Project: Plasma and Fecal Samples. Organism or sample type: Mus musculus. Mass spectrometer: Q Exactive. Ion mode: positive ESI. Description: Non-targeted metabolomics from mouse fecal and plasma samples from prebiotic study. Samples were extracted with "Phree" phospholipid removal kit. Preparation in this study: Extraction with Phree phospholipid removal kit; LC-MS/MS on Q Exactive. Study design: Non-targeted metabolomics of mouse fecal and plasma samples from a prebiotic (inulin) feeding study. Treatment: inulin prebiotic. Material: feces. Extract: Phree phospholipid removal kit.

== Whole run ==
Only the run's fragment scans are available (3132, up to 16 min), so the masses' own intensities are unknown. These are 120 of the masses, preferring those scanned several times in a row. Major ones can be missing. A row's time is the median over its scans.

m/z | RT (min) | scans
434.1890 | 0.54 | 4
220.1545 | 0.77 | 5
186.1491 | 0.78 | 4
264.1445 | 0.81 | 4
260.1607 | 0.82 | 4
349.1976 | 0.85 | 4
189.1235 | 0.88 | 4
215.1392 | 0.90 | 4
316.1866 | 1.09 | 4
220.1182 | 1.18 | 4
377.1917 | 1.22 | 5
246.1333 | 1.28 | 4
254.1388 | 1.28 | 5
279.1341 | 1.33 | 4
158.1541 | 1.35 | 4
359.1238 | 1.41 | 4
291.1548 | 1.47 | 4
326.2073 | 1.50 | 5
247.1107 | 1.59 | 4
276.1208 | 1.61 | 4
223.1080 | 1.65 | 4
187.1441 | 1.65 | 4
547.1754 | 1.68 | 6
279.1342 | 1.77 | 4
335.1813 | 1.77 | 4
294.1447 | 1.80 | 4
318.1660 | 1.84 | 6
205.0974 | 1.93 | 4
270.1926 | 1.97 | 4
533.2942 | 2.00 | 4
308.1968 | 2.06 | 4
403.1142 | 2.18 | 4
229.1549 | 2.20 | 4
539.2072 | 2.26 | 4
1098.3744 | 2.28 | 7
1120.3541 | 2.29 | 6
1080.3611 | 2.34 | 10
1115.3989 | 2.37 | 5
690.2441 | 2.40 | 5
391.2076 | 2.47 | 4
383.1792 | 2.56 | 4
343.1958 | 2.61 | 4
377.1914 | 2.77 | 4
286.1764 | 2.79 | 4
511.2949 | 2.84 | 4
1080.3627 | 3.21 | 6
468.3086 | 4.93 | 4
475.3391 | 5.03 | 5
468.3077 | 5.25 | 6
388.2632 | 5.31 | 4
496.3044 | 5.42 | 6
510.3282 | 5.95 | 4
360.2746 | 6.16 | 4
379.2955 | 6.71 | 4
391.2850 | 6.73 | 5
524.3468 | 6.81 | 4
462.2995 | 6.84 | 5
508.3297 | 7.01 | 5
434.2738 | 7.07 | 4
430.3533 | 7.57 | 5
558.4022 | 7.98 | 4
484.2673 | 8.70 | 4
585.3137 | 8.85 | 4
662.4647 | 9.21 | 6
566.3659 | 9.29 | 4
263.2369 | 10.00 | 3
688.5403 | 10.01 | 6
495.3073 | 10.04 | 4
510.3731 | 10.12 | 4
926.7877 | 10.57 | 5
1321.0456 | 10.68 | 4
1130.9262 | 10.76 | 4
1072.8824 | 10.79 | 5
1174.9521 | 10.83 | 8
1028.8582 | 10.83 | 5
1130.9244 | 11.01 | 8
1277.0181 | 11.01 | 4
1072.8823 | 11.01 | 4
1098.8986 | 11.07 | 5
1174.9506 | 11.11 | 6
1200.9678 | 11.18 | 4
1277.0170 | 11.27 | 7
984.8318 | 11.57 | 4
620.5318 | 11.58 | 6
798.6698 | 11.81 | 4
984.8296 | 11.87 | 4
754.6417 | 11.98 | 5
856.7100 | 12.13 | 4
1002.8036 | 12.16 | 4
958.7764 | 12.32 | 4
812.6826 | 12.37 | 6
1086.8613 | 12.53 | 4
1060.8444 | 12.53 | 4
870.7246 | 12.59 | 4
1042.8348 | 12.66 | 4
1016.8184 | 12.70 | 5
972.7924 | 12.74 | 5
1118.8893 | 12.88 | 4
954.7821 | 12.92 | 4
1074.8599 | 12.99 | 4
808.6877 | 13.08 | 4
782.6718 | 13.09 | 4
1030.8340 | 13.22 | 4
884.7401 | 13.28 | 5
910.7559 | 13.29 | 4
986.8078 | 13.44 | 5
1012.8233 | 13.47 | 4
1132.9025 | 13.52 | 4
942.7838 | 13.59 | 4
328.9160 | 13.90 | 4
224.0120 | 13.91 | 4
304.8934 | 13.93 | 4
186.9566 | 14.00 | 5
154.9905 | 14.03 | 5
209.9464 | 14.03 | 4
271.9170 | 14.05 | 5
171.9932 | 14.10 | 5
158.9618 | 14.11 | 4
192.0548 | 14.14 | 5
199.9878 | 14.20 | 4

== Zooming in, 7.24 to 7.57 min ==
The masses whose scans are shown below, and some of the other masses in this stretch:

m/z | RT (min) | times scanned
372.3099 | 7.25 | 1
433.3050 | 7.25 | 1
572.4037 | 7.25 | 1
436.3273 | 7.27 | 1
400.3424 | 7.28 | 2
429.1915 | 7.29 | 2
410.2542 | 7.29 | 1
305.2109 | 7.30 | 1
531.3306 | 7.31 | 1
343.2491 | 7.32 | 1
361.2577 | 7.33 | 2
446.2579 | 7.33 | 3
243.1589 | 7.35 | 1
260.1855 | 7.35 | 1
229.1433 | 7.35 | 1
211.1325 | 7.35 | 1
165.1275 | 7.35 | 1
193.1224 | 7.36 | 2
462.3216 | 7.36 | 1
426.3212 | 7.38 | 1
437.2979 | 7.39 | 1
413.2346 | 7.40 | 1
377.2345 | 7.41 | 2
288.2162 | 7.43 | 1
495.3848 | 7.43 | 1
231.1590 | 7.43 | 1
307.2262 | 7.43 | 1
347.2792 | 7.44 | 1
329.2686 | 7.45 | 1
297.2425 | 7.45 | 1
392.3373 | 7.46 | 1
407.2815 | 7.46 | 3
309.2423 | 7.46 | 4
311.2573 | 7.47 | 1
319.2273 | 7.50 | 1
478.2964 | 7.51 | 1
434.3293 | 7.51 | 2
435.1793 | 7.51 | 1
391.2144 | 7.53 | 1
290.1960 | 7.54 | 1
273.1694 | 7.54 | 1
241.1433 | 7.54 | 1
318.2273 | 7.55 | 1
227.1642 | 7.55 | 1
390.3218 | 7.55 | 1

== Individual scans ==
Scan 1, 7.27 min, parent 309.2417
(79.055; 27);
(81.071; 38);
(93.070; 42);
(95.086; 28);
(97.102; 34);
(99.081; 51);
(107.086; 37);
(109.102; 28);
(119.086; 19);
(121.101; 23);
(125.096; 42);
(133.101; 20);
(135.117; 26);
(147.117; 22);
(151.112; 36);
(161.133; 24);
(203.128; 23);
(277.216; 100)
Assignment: Ion formula C19H33O3+; adduct and structure open. Class: Fatty Acyls.
Fragment ions: 79.055 C6H7+; 81.071 C6H9+; 93.070 C7H9+; 95.086 C7H11+; 97.102 C7H13+; 99.081 C6H11O+; 107.086 C8H11+; 109.102 C8H13+; 119.086 C9H11+ (loss of C10H22O3); 121.101 C9H13+ (loss of C10H20O3); 125.096 C8H13O+ (loss of C11H20O2); 133.101 C10H13+ (loss of C9H20O3); 135.117 C10H15+ (loss of C9H18O3); 147.117 C11H15+ (loss of C8H18O3); 151.112 C10H15O+ (loss of C9H18O2); 161.133 C12H17+ (loss of C7H16O3); 277.216 C18H29O2+ (loss of CH4O)

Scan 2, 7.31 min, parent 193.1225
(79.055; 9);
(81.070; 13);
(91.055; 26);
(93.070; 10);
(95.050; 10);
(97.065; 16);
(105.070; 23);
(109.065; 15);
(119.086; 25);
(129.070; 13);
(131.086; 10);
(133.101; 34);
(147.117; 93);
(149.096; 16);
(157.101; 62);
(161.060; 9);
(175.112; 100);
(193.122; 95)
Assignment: Ion formula C12H17O2+; adduct and structure open.
Fragment ions: 79.055 C6H7+ (loss of C6H10O2); 81.070 C6H9+ (loss of C6H8O2); 91.055 C7H7+ (loss of C5H10O2); 93.070 C7H9+ (loss of C5H8O2); 95.050 C6H7O+ (loss of C6H10O); 97.065 C6H9O+ (loss of C6H8O); 105.070 C8H9+ (loss of C4H8O2); 109.065 C7H9O+ (loss of C5H8O); 119.086 C9H11+ (loss of C3H6O2); 129.070 C10H9+; 131.086 C10H11+ (loss of C2H6O2); 133.101 C10H13+ (loss of C2H4O2); 147.117 C11H15+ (loss of CH2O2); 149.096 C10H13O+ (loss of C2H4O); 157.101 C12H13+ (loss of 2 H2O); 175.112 C12H15O+ (loss of H2O); 193.122 C12H17O2+ (precursor)

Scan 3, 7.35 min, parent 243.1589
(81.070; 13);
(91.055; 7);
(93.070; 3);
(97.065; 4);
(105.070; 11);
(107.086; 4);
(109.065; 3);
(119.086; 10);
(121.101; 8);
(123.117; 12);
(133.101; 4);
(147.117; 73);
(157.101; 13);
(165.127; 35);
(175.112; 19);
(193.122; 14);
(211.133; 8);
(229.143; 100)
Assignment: A weak lead: FA 12:2;O2 methyl ester, C13H22O4, [M+H]+.
Fragment ions: 81.070 C6H9+ (loss of C7H14O4); 91.055 C7H7+; 105.070 C8H9+; 107.086 C8H11+ (loss of C5H12O4); 119.086 C9H11+; 121.101 C9H13+ (loss of C4H10O4); 123.117 C9H15+ (loss of C4H8O4); 133.101 C10H13+; 147.117 C11H15+; 157.101 C12H13+; 165.127 C11H17O+ (loss of C2H6O3); 175.112 C12H15O+; 193.122 C12H17O2+; 211.133 C12H19O3+ (loss of CH4O); 229.143 C12H21O4+ (loss of CH2)

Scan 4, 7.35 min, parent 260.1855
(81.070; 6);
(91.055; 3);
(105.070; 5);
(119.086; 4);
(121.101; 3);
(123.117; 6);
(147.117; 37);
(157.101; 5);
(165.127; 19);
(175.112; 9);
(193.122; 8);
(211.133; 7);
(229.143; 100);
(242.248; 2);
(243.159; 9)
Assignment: Appears at about the same time as scan 3, and together they fit one molecule, C13H22O4, as [M+H]+ there and [M+NH4]+ here. That would make the ion C13H26NO4+.
Fragment ions: 81.070 C6H9+ (loss of C7H17NO4); 105.070 C8H9+; 119.086 C9H11+; 123.117 C9H15+ (loss of C4H11NO4); 147.117 C11H15+; 157.101 C12H13+; 165.127 C11H17O+; 175.112 C12H15O+; 193.122 C12H17O2+; 211.133 C12H19O3+; 229.143 C12H21O4+ (loss of CH5N); 243.159 C13H23O4+ (loss of NH3)

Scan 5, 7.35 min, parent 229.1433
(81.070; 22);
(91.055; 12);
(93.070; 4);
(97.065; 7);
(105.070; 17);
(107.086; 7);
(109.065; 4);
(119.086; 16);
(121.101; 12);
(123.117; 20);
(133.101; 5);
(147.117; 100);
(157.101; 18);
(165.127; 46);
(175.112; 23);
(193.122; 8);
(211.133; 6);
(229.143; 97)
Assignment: Level 3: C12H20O4 | [M+H]+ | FA 12:2;O2 or isomer. (fatty acid).
Fragment ions: 81.070 C6H9+ (loss of C6H12O4); 91.055 C7H7+; 93.070 C7H9+ (loss of C5H12O4); 97.065 C6H9O+ (loss of C6H12O3); 105.070 C8H9+; 107.086 C8H11+ (loss of C4H10O4); 109.065 C7H9O+ (loss of C5H12O3); 119.086 C9H11+; 121.101 C9H13+ (loss of C3H8O4); 123.117 C9H15+ (loss of C3H6O4); 133.101 C10H13+; 147.117 C11H15+; 157.101 C12H13+; 165.127 C11H17O+ (loss of CH2O2 + H2O); 175.112 C12H15O+ (loss of 3 H2O); 193.122 C12H17O2+ (loss of 2 H2O); 229.143 C12H21O4+ (precursor)

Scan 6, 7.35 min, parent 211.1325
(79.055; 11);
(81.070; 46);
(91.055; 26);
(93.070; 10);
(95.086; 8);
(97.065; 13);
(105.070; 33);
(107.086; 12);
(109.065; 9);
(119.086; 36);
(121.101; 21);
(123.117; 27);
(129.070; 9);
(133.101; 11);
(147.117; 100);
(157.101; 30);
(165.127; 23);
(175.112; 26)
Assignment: A weak lead: FA 12:2;O2, C12H20O4, [M+H-H2O]+.
Fragment ions: 79.055 C6H7+ (loss of C6H12O3); 81.070 C6H9+ (loss of C6H10O3); 91.055 C7H7+ (loss of C5H12O3); 93.070 C7H9+ (loss of C5H10O3); 95.086 C7H11+ (loss of C5H8O3); 97.065 C6H9O+ (loss of C6H10O2); 105.070 C8H9+ (loss of C4H10O3); 107.086 C8H11+ (loss of C4H8O3); 109.065 C7H9O+ (loss of C5H10O2); 119.086 C9H11+ (loss of C3H8O3); 121.101 C9H13+ (loss of C3H6O3); 123.117 C9H15+ (loss of C3H4O3); 129.070 C10H9+; 133.101 C10H13+ (loss of C2H6O3); 147.117 C11H15+ (loss of CH2O2 + H2O); 157.101 C12H13+ (loss of 3 H2O); 165.127 C11H17O+ (loss of CH2O2); 175.112 C12H15O+ (loss of 2 H2O)

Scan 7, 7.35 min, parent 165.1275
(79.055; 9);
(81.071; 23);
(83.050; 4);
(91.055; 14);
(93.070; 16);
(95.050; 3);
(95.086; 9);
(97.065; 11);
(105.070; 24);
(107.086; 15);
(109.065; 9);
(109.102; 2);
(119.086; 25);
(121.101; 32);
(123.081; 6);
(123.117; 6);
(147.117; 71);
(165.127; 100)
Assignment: Ion formula C11H17O+; adduct and structure open. Class: Organooxygen compounds. May be an in-source fragment.
Fragment ions: 79.055 C6H7+ (loss of C5H10O); 81.071 C6H9+ (loss of C5H8O); 83.050 C5H7O+ (loss of C6H10); 91.055 C7H7+ (loss of C4H10O); 93.070 C7H9+ (loss of C4H8O); 95.086 C7H11+ (loss of C4H6O); 97.065 C6H9O+ (loss of C5H8); 105.070 C8H9+ (loss of C3H8O); 107.086 C8H11+ (loss of C3H6O); 109.065 C7H9O+ (loss of C4H8); 119.086 C9H11+ (loss of C2H6O); 121.101 C9H13+ (loss of C2H4O); 123.081 C8H11O+ (loss of C3H6); 123.117 C9H15+ (loss of C2H2O); 147.117 C11H15+ (loss of H2O); 165.127 C11H17O+ (precursor)

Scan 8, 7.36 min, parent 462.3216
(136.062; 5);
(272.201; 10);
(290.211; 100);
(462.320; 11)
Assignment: Likely formula C27H43NO5 ([M+H]+, ion C27H44NO5+). Class: Steroids and steroid derivatives. A better scan would help confirm this.
Fragment ions: 272.201 C18H26NO+ (loss of C9H18O4); 290.211 C18H28NO2+ (loss of C9H16O3); 462.320 C27H44NO5+ (precursor)

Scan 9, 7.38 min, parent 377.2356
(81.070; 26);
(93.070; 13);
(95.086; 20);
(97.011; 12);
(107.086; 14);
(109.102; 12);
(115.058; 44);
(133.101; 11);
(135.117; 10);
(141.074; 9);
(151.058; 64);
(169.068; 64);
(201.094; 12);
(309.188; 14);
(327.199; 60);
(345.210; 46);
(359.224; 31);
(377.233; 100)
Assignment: Neutral losses: CH4O to 345.210. Formula candidates: C19H37O5S+ 0.52. If right, neutral C19H36O5S, [M+H]+. Under C19H37O5S+: peaks explained: 359.224 C19H35O4S+, 345.210 C18H33O4S+, 327.199 C18H31O3S+, 309.188 C18H29O2S+, 201.094 C10H17O2S+, 169.068 C9H13OS+, 151.058 C9H11S+, 141.074 C8H13S+, 135.117 C10H15+, 133.101 C10H13+, 115.058 C6H11S+, 109.102 C8H13+, 107.086 C8H11+, 97.011 C5H5S+, 95.086 C7H11+, 93.070 C7H9+, 81.070 C6H9+. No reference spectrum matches.

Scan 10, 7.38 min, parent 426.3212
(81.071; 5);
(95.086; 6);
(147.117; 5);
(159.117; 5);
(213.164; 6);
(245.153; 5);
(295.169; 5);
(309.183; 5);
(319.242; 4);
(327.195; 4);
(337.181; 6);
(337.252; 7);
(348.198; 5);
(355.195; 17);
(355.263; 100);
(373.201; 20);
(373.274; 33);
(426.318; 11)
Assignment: [M+NH4]+ of C24H40O5. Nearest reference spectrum cholic acid, CC(CCC(=O)O)C1CCC2C3C(O)CC4CC(O)CCC4(C)C3CC(O)C12C; the fit is partial, so an isomer is as likely. (Lipids and lipid-like molecules > Steroids and steroid derivatives).
Fragment ions: 81.071 C6H9+; 95.086 C7H11+; 147.117 C11H15+; 159.117 C12H15+; 213.164 C16H21+; 337.252 C24H33O+; 355.263 C24H35O2+; 373.274 C24H37O3+ (loss of 2 H2O + NH3); 426.318 C24H44NO5+ (precursor)

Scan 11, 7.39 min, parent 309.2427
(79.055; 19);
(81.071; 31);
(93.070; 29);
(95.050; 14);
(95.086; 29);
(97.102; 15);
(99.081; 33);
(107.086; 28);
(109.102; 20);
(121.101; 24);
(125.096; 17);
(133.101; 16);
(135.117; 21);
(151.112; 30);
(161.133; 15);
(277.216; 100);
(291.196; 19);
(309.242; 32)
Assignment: Probably FA 18:3;O methyl ester, C19H32O3, as [M+H]+.
Fragment ions: 79.055 C6H7+; 81.071 C6H9+; 93.070 C7H9+; 95.050 C6H7O+; 95.086 C7H11+; 97.102 C7H13+; 99.081 C6H11O+; 107.086 C8H11+; 109.102 C8H13+; 121.101 C9H13+ (loss of C10H20O3); 125.096 C8H13O+ (loss of C11H20O2); 133.101 C10H13+ (loss of C9H20O3); 135.117 C10H15+ (loss of C9H18O3); 151.112 C10H15O+ (loss of C9H18O2); 161.133 C12H17+ (loss of C7H16O3); 277.216 C18H29O2+ (loss of CH4O); 309.242 C19H33O3+ (precursor)

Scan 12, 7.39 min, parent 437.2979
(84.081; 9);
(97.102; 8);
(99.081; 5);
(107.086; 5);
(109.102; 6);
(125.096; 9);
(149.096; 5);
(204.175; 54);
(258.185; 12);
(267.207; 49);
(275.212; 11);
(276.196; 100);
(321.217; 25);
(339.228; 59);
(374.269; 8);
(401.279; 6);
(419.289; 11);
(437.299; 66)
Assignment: Neutral losses: H2O to 419.289. By mass alone: 149.096 C10H13O+, 125.096 C8H13O+, 109.102 C8H13+, 107.086 C8H11+, 97.102 C7H13+, 84.081 C5H10N+. No confident formula. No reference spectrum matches.

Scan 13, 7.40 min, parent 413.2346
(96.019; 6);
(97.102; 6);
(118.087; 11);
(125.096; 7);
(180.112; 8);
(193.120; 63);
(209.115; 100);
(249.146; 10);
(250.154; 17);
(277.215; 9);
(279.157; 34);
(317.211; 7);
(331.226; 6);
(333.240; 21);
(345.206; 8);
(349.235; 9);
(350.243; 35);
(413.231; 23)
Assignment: By mass alone: 125.096 C8H13O+, 118.087 C5H12NO2+, 97.102 C7H13+. No confident formula. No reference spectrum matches.

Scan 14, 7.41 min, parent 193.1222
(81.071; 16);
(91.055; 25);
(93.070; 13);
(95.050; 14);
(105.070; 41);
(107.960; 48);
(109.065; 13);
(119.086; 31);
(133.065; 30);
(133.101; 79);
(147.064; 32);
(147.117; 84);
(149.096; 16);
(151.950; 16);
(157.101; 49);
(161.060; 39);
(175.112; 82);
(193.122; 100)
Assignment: Elutes with scan 5, and the two masses fit one molecule, C12H20O4, as [M+H]+ there and [M+H-2H2O]+ here. That would make the ion C12H17O2+.
Fragment ions: 81.071 C6H9+ (loss of C6H8O2); 91.055 C7H7+ (loss of C5H10O2); 93.070 C7H9+ (loss of C5H8O2); 95.050 C6H7O+ (loss of C6H10O); 105.070 C8H9+ (loss of C4H8O2); 109.065 C7H9O+ (loss of C5H8O); 119.086 C9H11+ (loss of C3H6O2); 133.065 C9H9O+ (loss of C3H8O); 133.101 C10H13+ (loss of C2H4O2); 147.117 C11H15+ (loss of CH2O2); 149.096 C10H13O+ (loss of C2H4O); 157.101 C12H13+ (loss of 2 H2O); 175.112 C12H15O+ (loss of H2O); 193.122 C12H17O2+ (precursor)

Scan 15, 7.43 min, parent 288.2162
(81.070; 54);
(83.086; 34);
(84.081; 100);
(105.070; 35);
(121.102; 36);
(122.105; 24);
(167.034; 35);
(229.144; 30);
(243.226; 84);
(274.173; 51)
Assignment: Ion formula probably C15H30NO4+. A better scan would help confirm this.
Fragment ions: 81.070 C6H9+; 83.086 C6H11+; 84.081 C5H10N+; 105.070 C8H9+; 121.102 C9H13+; 229.144 C12H21O4+ (loss of C3H9N)

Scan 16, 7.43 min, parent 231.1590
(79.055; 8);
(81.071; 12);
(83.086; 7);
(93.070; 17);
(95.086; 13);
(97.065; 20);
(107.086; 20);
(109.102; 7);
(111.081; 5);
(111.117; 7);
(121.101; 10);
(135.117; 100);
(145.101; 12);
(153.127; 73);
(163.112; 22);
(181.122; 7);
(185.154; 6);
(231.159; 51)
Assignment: Tentatively 11-methoxy-11-oxoundecanoic acid, COC(=O)CCCCCCCCCC(=O)O or a related isomer (C12H22O4, [M+H]+).
Fragment ions: 79.055 C6H7+; 81.071 C6H9+ (loss of C6H14O4); 83.086 C6H11+ (loss of C6H12O4); 93.070 C7H9+; 95.086 C7H11+ (loss of C5H12O4); 97.065 C6H9O+ (loss of C6H14O3); 107.086 C8H11+; 109.102 C8H13+ (loss of C4H10O4); 111.081 C7H11O+ (loss of C5H12O3); 111.117 C8H15+ (loss of C4H8O4); 121.101 C9H13+; 135.117 C10H15+; 145.101 C11H13+; 153.127 C10H17O+ (loss of C2H6O3); 163.112 C11H15O+; 181.122 C11H17O2+; 185.154 C11H21O2+ (loss of CH2O2); 231.159 C12H23O4+ (precursor)
Possible structures for C12H22O4 [M+H]+ (probability): 0.17 11-methoxy-11-oxoundecanoic acid, COC(=O)CCCCCCCCCC(=O)O; 0.13 Dodecanedioic acid, O=C(O)CCCCCCCCCCC(=O)O; 0.70 not listed

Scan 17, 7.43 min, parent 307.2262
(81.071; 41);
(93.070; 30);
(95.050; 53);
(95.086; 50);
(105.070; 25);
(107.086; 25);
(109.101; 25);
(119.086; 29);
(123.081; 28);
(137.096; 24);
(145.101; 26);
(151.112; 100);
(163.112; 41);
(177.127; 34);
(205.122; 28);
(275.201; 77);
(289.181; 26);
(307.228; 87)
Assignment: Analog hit: FA 18:3;O2 | [M+H-H2O]+ | delta +14.0157 | +CH2. Ion formula C19H31O3+. Probably one more CH2 (methylated form or homolog); the site is not known. The formula is firmer than the structure.
Fragment ions: 81.071 C6H9+; 93.070 C7H9+; 95.050 C6H7O+; 95.086 C7H11+; 105.070 C8H9+; 107.086 C8H11+; 109.101 C8H13+ (loss of C11H18O3); 119.086 C9H11+ (loss of C10H20O3); 123.081 C8H11O+ (loss of C11H20O2); 137.096 C9H13O+ (loss of C10H18O2); 145.101 C11H13+ (loss of C8H18O3); 151.112 C10H15O+ (loss of C9H16O2); 163.112 C11H15O+ (loss of C8H16O2); 177.127 C12H17O+ (loss of C7H14O2); 205.122 C13H17O2+ (loss of C6H14O); 275.201 C18H27O2+ (loss of CH4O); 307.228 C19H31O3+ (precursor)

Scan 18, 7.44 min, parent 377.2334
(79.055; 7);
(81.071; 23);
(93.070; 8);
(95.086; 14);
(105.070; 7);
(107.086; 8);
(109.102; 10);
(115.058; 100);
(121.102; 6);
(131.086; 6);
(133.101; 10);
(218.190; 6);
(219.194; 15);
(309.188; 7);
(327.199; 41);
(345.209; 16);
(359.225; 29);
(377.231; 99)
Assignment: Ion formula probably C22H33O5+. A better scan would help confirm this.

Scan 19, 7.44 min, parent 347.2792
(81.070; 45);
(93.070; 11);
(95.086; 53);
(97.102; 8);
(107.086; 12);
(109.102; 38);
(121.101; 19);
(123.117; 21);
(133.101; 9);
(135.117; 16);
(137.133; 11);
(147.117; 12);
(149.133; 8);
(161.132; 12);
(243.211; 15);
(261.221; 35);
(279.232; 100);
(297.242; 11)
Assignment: Likely formula C19H38O5 ([M+H]+, ion C19H39O5+). Class: Fatty Acyls.
Fragment ions: 81.070 C6H9+; 93.070 C7H9+; 95.086 C7H11+; 97.102 C7H13+; 107.086 C8H11+; 109.102 C8H13+; 121.101 C9H13+; 123.117 C9H15+; 133.101 C10H13+; 135.117 C10H15+; 137.133 C10H17+; 147.117 C11H15+; 149.133 C11H17+; 161.132 C12H17+; 243.211 C18H27+; 261.221 C18H29O+; 279.232 C18H31O2+; 297.242 C18H33O3+
Possible structures for C19H38O5 [M+H]+ (probability): 0.04 methyl 9,10,18-trihydroxyoctadecanoate, COC(=O)CCCCCCCC(O)C(O)CCCCCCCCO; 0.04 9,18-dihydroxy-10-methoxyoctadecanoic acid, COC(CCCCCCCCO)C(O)CCCCCCCC(=O)O; 0.04 10,18-dihydroxy-9-methoxyoctadecanoic acid, COC(CCCCCCCC(=O)O)C(O)CCCCCCCCO; 0.88 not listed

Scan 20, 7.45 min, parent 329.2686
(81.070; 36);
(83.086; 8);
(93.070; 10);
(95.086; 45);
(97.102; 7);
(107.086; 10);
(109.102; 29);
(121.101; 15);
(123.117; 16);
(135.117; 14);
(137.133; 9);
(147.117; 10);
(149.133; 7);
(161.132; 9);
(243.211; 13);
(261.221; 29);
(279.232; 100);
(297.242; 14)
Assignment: Elutes with scan 19, and the two masses fit one molecule, C19H38O5, as [M+H]+ there and [M+H-H2O]+ here. The ion is then C19H37O4+.
Fragment ions: 81.070 C6H9+; 83.086 C6H11+; 93.070 C7H9+; 95.086 C7H11+; 97.102 C7H13+; 107.086 C8H11+; 109.102 C8H13+; 121.101 C9H13+; 123.117 C9H15+; 135.117 C10H15+; 137.133 C10H17+ (loss of C9H20O4); 147.117 C11H15+; 149.133 C11H17+; 161.132 C12H17+; 243.211 C18H27+; 261.221 C18H29O+; 279.232 C18H31O2+

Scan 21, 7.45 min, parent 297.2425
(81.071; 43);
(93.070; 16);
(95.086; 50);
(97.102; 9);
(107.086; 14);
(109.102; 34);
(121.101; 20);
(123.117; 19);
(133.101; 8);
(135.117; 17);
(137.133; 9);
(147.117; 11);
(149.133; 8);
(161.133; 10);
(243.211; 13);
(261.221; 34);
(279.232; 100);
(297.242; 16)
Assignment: Ion formula C18H33O3+; adduct and structure open.
Fragment ions: 81.071 C6H9+; 93.070 C7H9+; 95.086 C7H11+; 97.102 C7H13+; 107.086 C8H11+ (loss of C10H22O3); 109.102 C8H13+ (loss of C10H20O3); 121.101 C9H13+ (loss of C9H20O3); 123.117 C9H15+ (loss of C9H18O3); 133.101 C10H13+; 135.117 C10H15+ (loss of C8H18O3); 137.133 C10H17+ (loss of C8H16O3); 147.117 C11H15+; 149.133 C11H17+ (loss of C7H16O3); 161.133 C12H17+; 243.211 C18H27+ (loss of 3 H2O); 261.221 C18H29O+ (loss of 2 H2O); 279.232 C18H31O2+ (loss of H2O); 297.242 C18H33O3+ (precursor)

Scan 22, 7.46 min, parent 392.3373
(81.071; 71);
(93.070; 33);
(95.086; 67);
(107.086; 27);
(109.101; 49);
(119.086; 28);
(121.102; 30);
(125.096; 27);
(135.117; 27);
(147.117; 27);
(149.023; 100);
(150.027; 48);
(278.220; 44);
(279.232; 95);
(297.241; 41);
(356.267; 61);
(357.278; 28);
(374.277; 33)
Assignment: By mass alone: 147.117 C11H15+, 135.117 C10H15+, 125.096 C8H13O+, 121.102 C9H13+, 119.086 C9H11+, 109.101 C8H13+, 107.086 C8H11+, 95.086 C7H11+, 93.070 C7H9+, 81.071 C6H9+. No confident formula. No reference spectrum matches.

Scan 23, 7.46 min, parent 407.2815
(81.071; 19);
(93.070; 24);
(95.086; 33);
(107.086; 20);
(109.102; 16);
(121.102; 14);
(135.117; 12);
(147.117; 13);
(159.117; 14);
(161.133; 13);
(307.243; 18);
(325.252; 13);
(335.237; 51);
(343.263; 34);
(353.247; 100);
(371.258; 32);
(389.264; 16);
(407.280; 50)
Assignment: Likely formula C24H38O5 ([M+H]+, ion C24H39O5+). Class: Steroids and steroid derivatives.
Fragment ions: 81.071 C6H9+; 93.070 C7H9+; 95.086 C7H11+; 107.086 C8H11+; 109.102 C8H13+; 121.102 C9H13+; 135.117 C10H15+; 147.117 C11H15+; 159.117 C12H15+; 161.133 C12H17+; 307.243 C23H31+; 325.252 C23H33O+; 335.237 C24H31O+; 343.263 C23H35O2+ (loss of CH2O2 + H2O); 353.247 C24H33O2+ (loss of 3 H2O); 371.258 C24H35O3+ (loss of 2 H2O); 407.280 C24H39O5+ (precursor)
Possible structures for C24H38O5 [M+H]+ (probability): 0.14 CC(CCC(=O)O)C1CCC2C3C(=O)C(O)C4CC(O)CCC4(C)C3CCC12C; 0.06 3alpha,12beta-Dihydroxy-11-oxo-5beta-cholan-24-oic Acid, CC(CCC(=O)O)C1CCC2C3CCC4CC(O)CCC4(C)C3C(=O)C(O)C12C; 0.04 7-Ketodeoxycholic acid, CC(CCC(=O)O)C1CCC2C3C(=O)CC4CC(O)CCC4(C)C3CC(O)C12C; 0.04 CC(CCC(=O)O)C1CCC2C3CCC4CC(O)CCC4(C)C3CC(=O)OC12C; 0.72 not listed

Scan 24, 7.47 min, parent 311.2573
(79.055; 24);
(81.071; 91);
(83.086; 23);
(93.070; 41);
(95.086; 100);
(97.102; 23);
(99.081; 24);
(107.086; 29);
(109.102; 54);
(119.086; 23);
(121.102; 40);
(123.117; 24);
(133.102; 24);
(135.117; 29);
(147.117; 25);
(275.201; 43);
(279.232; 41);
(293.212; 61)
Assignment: Ion formula C19H35O3+; adduct and structure open.
Fragment ions: 79.055 C6H7+; 81.071 C6H9+; 83.086 C6H11+; 93.070 C7H9+; 95.086 C7H11+; 97.102 C7H13+; 99.081 C6H11O+; 107.086 C8H11+; 109.102 C8H13+; 119.086 C9H11+; 121.102 C9H13+ (loss of C10H22O3); 123.117 C9H15+ (loss of C10H20O3); 133.102 C10H13+; 135.117 C10H15+ (loss of C9H20O3); 147.117 C11H15+; 279.232 C18H31O2+ (loss of CH4O)

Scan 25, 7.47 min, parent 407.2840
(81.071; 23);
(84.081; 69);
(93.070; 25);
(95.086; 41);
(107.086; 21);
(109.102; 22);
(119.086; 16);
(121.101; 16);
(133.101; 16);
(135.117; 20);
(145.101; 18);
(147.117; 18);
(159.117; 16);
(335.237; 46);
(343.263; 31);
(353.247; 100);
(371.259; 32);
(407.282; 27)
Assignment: By mass alone: 159.117 C12H15+, 147.117 C11H15+, 145.101 C11H13+, 135.117 C10H15+, 133.101 C10H13+, 121.101 C9H13+, 119.086 C9H11+, 109.102 C8H13+, 107.086 C8H11+, 95.086 C7H11+, 93.070 C7H9+, 84.081 C5H10N+, 81.071 C6H9+. Commonly read as 84.081 (lysine or pipecolate immonium), though other structures fit. No confident formula. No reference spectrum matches.

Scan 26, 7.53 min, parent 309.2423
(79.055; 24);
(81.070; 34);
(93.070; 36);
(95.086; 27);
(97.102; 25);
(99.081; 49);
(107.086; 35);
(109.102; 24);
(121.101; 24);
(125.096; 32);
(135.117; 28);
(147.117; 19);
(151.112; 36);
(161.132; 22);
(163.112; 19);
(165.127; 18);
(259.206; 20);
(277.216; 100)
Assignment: Ion formula C19H33O3+; adduct and structure open. Class: Fatty Acyls.
Fragment ions: 79.055 C6H7+; 81.070 C6H9+; 93.070 C7H9+; 95.086 C7H11+; 97.102 C7H13+; 99.081 C6H11O+; 107.086 C8H11+; 109.102 C8H13+; 121.101 C9H13+ (loss of C10H20O3); 125.096 C8H13O+ (loss of C11H20O2); 135.117 C10H15+ (loss of C9H18O3); 147.117 C11H15+ (loss of C8H18O3); 151.112 C10H15O+ (loss of C9H18O2); 161.132 C12H17+ (loss of C7H16O3); 163.112 C11H15O+ (loss of C8H18O2); 165.127 C11H17O+ (loss of C8H16O2); 259.206 C18H27O+; 277.216 C18H29O2+ (loss of CH4O)

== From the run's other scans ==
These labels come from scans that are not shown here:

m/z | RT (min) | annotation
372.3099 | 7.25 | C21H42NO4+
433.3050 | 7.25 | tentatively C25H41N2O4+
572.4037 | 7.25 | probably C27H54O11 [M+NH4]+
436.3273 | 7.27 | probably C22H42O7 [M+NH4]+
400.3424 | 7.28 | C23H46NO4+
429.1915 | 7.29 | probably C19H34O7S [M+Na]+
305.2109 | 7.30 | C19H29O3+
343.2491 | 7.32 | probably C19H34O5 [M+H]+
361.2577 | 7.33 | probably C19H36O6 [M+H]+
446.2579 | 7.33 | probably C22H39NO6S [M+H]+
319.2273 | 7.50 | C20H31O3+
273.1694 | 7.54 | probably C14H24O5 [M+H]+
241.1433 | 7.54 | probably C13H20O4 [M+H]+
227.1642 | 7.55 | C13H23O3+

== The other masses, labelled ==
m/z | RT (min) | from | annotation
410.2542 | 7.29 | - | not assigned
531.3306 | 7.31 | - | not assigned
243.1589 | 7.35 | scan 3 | tentatively FA 12:2;O2 methyl ester, C13H22O4 [M+H]+
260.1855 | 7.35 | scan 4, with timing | probably [M+NH4]+ of the molecule that gives 243.1589 (tentatively FA 12:2;O2 methyl ester)
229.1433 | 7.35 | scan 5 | tentatively FA 12:2;O2 or an isomer, C12H20O4 [M+H]+
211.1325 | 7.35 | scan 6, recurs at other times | tentatively FA 12:2;O2, C12H20O4 [M+H-H2O]+ (perhaps background, or a peak's tail)
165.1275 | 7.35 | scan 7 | C11H17O+
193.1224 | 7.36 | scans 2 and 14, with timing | probably [M+H-2H2O]+ of the molecule that gives 229.1433 (tentatively FA 12:2;O2 or an isomer)
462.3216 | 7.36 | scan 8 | probably C27H43NO5 [M+H]+
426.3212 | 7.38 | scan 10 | tentatively cholic acid or an isomer, C24H40O5 [M+NH4]+
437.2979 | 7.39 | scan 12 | not assigned
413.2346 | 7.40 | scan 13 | not assigned
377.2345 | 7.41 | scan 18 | tentatively C22H33O5+
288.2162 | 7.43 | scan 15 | tentatively C15H30NO4+
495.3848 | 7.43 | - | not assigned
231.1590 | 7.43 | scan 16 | tentatively 11-methoxy-11-oxoundecanoic acid or an isomer, C12H22O4 [M+H]+
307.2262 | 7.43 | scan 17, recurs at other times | C19H31O3+ (perhaps background, or a peak's tail)
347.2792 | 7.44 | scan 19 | probably C19H38O5 [M+H]+
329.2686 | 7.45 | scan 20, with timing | probably [M+H-H2O]+ of the molecule that gives 347.2792 (C19H38O5)
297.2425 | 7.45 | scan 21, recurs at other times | C18H33O3+ (perhaps background, or a peak's tail)
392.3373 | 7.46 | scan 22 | not assigned
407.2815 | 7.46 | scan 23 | probably C24H38O5 [M+H]+
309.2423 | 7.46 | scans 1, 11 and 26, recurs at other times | likely FA 18:3;O methyl ester, C19H32O3 [M+H]+ (perhaps background, or a peak's tail)
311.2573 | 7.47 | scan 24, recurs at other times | C19H35O3+ (perhaps background, or a peak's tail)
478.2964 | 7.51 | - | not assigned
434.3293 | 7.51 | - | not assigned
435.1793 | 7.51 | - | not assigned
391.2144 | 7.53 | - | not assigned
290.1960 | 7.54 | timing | probably [M+NH4]+ of the molecule that gives 273.1694 (C14H24O5)
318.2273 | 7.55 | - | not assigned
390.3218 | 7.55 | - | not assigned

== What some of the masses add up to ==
- At 7.35 min, 2 masses probably come from one molecule, tentatively FA 12:2;O2 methyl ester (C13H22O4): 243.1589 [M+H]+ and 260.1855 [M+NH4]+.
- At 7.35 min, 2 masses probably come from one molecule, tentatively FA 12:2;O2 or an isomer (C12H20O4): 229.1433 [M+H]+ and 193.1224 [M+H-2H2O]+.
- At 7.44 min, 2 masses probably come from one molecule, C19H38O5: 347.2792 [M+H]+ and 329.2686 [M+H-H2O]+.
- At 7.54 min, 2 masses probably come from one molecule, C14H24O5: 273.1694 [M+H]+ and 290.1960 [M+NH4]+.